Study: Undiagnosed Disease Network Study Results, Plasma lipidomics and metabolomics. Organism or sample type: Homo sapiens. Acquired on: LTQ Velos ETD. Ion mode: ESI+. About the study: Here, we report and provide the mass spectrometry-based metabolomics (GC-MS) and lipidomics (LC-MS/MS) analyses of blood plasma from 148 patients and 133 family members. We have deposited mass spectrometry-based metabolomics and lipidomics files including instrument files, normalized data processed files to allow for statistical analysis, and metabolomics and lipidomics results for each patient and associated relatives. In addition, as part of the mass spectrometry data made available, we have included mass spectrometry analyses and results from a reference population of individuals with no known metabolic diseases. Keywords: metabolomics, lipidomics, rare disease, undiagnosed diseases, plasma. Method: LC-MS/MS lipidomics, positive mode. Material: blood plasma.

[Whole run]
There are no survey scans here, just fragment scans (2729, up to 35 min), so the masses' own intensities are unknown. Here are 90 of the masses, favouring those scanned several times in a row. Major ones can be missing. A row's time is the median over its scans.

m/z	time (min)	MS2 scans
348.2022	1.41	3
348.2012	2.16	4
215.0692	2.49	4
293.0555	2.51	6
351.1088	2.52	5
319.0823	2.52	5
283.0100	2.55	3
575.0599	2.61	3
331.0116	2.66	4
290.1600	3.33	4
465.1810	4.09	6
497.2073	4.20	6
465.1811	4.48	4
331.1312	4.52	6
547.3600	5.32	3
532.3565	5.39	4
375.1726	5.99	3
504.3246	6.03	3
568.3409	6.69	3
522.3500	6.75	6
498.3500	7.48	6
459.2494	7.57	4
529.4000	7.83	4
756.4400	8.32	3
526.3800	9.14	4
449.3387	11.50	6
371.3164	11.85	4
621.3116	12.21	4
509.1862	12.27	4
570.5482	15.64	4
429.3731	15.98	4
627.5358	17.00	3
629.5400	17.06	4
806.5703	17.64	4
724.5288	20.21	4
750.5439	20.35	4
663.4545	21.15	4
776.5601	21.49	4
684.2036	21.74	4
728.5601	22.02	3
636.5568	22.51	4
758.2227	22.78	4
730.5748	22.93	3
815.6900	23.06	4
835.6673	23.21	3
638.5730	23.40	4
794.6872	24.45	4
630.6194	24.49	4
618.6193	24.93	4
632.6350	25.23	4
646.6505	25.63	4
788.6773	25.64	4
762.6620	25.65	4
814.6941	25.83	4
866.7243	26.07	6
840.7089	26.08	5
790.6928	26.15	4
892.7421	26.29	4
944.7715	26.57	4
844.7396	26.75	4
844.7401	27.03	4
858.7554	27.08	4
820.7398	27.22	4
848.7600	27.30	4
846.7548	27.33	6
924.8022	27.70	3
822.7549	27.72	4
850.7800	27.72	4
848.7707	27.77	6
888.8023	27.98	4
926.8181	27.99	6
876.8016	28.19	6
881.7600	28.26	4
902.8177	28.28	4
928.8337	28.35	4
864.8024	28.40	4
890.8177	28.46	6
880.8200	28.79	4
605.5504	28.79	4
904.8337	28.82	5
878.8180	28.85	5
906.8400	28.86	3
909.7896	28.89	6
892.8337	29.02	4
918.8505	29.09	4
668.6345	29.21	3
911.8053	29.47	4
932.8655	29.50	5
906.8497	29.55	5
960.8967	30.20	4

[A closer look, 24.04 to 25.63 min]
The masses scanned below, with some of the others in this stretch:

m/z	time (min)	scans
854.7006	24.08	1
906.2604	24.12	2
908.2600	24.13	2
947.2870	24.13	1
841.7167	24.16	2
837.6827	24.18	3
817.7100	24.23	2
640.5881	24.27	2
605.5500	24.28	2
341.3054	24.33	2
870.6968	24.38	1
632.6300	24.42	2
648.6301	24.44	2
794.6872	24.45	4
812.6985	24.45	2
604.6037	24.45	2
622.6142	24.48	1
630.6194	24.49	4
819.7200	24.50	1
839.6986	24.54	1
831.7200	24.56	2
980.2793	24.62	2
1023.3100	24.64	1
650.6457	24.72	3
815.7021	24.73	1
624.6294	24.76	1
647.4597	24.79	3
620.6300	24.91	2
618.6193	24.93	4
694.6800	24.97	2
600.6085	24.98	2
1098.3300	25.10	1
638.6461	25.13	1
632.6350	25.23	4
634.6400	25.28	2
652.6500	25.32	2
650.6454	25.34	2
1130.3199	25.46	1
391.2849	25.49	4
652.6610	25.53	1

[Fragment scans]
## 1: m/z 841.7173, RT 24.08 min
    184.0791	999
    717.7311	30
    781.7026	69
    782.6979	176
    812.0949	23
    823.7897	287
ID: The ion is C49H98N2O6P+. A better scan would help confirm this. Much of the strong signal is not assigned to this ion.

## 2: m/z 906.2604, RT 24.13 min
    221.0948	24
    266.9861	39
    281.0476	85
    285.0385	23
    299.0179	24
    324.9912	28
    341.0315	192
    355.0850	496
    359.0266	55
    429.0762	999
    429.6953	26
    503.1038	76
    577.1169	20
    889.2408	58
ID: Likely siloxane background ion. A better scan would help confirm this.

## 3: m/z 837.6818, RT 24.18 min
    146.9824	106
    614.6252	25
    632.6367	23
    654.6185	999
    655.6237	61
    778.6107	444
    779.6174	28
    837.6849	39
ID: Likely the lipid SM 42:1;O2 (C47H95N2O6P, [M+Na]+).
Peak formulas, by exact mass:
  146.9824 C2H5NaO4P+
  778.6107 C44H86NNaO6P+ (C3H9N lost)
  837.6849 C47H95N2NaO6P+ precursor

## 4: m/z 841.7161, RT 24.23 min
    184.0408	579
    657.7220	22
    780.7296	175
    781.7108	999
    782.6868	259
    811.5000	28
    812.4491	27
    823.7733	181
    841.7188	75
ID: Likely the lipid SM 44:2;O2 (C49H97N2O6P, [M+H]+). A better scan would help confirm this.

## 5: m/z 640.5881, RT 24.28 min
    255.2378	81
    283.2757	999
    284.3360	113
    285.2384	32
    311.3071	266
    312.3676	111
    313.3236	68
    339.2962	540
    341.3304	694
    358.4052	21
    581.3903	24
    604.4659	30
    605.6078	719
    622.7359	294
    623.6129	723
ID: Tentative composition C39H78NO5+. Much of the strong signal is not assigned to this ion.

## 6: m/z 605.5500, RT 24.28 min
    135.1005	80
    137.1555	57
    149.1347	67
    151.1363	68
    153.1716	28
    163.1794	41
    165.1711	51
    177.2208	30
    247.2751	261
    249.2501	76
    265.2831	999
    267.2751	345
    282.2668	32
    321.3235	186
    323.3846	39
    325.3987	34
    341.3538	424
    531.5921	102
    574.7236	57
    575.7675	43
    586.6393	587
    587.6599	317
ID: The ion is C39H73O4+. A better scan would help confirm this.

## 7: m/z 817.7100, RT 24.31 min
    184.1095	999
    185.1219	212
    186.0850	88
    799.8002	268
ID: Tentative composition C47H96N2O6P+. The selected precursor is its M+2 isotope peak.

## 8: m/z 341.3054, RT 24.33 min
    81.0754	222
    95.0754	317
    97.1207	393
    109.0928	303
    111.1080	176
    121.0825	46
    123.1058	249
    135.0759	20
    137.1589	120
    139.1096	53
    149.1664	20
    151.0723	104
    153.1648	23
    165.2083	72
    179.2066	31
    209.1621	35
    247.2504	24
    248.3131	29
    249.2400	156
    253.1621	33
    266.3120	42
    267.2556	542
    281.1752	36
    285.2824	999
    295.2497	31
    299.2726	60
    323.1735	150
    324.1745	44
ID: The ion is C21H41O3+. A better scan would help confirm this. Much of the strong signal is not assigned to this ion.

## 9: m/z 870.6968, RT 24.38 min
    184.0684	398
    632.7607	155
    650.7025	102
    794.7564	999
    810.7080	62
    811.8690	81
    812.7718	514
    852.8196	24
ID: Tentative composition C50H97NO8P+. A better scan would help confirm this. Much of the strong signal is not assigned to this ion.

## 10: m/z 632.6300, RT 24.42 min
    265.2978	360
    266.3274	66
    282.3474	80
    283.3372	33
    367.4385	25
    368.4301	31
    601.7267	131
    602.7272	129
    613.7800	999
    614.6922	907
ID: Likely inorganic or metal-containing ion.

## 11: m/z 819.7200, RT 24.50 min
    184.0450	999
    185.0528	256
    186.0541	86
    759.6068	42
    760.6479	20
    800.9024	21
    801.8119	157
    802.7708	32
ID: Tentatively the lipid SM 42:0;O2 (C47H97N2O6P, [M+H]+). The selected precursor is its M+2 isotope peak.

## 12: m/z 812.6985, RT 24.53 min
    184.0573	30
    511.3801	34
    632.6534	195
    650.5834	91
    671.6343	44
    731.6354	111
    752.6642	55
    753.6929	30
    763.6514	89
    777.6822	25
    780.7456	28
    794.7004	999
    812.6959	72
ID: The ion is C48H94NO8+. A better scan would help confirm this. Much of the strong signal is not assigned to this ion.

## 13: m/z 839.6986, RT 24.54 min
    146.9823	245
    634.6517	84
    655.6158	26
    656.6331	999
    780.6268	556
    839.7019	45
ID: Ion C47H97N2NaO6P+, likely [M+Na]+ of C47H97N2O6P; structure open. Class: Sphingolipids.
Peak formulas, by exact mass:
  146.9823 C2H5NaO4P+
  634.6517 C42H84NO2+
  780.6268 C44H88NNaO6P+ (C3H9N lost)
  839.7019 C47H97N2NaO6P+ precursor

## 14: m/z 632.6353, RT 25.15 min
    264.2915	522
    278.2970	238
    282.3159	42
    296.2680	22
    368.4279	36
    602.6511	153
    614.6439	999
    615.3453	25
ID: Tentative composition C42H82NO2+. A better scan would help confirm this. Much of the strong signal is not assigned to this ion.

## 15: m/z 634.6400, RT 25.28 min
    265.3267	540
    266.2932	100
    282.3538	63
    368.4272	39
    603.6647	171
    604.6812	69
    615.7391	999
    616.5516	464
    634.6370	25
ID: Likely inorganic or metal-containing ion.

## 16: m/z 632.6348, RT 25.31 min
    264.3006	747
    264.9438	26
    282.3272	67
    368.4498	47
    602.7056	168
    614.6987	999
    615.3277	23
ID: Tentative composition C42H82NO2+. A better scan would help confirm this. Much of the strong signal is not assigned to this ion.

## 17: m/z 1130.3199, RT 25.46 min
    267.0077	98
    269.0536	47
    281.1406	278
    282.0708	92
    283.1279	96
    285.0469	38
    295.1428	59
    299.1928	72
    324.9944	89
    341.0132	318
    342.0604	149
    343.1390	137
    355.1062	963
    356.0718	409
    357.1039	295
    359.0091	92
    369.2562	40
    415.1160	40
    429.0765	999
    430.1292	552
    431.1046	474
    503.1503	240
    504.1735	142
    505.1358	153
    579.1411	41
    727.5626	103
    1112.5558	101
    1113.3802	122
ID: Likely siloxane background ion. A better scan would help confirm this.

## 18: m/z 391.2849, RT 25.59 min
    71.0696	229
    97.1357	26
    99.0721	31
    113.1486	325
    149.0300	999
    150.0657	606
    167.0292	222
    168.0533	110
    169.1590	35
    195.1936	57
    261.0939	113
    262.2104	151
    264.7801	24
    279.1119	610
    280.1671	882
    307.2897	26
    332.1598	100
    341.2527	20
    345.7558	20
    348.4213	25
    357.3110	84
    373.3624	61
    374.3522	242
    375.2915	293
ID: Tentative composition C24H39O4+. Much of the strong signal is not assigned to this ion.

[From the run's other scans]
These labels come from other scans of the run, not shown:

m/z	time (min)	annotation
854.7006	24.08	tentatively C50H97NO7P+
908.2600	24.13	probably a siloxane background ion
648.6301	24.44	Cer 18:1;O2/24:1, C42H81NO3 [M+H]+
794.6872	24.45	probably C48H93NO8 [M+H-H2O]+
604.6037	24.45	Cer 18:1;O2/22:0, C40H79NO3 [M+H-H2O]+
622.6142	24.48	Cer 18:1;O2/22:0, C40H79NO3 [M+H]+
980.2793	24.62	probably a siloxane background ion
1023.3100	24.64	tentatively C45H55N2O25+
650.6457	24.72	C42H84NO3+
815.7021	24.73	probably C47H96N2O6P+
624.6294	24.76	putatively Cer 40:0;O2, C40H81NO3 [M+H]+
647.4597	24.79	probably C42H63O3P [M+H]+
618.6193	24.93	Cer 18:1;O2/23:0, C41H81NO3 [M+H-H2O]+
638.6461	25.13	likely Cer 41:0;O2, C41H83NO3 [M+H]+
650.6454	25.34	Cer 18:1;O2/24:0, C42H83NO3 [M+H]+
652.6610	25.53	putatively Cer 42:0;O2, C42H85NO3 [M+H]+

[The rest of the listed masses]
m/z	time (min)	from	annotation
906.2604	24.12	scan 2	probably a siloxane background ion
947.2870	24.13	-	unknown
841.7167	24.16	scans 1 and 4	likely SM 44:2;O2, C49H97N2O6P [M+H]+
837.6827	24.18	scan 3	likely SM 42:1;O2, C47H95N2O6P [M+Na]+
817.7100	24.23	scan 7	perhaps an isotope peak of C47H96N2O6P+
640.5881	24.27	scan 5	tentatively C39H78NO5+ (the spectrum may be mixed)
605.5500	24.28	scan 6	probably C39H73O4+
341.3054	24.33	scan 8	probably C21H41O3+ (the spectrum may be mixed)
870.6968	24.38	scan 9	tentatively C50H97NO8P+ (the spectrum may be mixed)
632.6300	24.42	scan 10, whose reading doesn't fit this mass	unknown
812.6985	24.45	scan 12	probably C48H94NO8+ (the spectrum may be mixed)
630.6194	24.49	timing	probably [M+H-H2O]+ of the molecule that gives 648.6301 (Cer 18:1;O2/24:1)
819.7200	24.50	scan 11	perhaps an isotope peak of C47H98N2O6P+
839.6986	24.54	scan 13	probably C47H97N2O6P [M+Na]+
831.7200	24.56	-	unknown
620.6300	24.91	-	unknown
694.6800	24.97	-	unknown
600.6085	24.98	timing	probably [M+H-2H2O]+ of the molecule that gives 618.6193 (Cer 18:1;O2/23:0)
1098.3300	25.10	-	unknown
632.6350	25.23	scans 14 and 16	tentatively C42H82NO2+ (the spectrum may be mixed)
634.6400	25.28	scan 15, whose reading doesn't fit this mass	unknown
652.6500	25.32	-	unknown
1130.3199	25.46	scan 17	probably a siloxane background ion
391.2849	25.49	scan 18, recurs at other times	tentatively C24H39O4+ (the spectrum may be mixed) (perhaps background, or a peak's tail)

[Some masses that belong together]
- At 24.44 min, 2 masses probably come from one molecule, Cer 18:1;O2/24:1 (C42H81NO3): 648.6301 [M+H]+ and 630.6194 [M+H-H2O]+.
- At 24.93 min, 2 masses probably come from one molecule, Cer 18:1;O2/23:0 (C41H81NO3): 618.6193 [M+H-H2O]+ and 600.6085 [M+H-2H2O]+.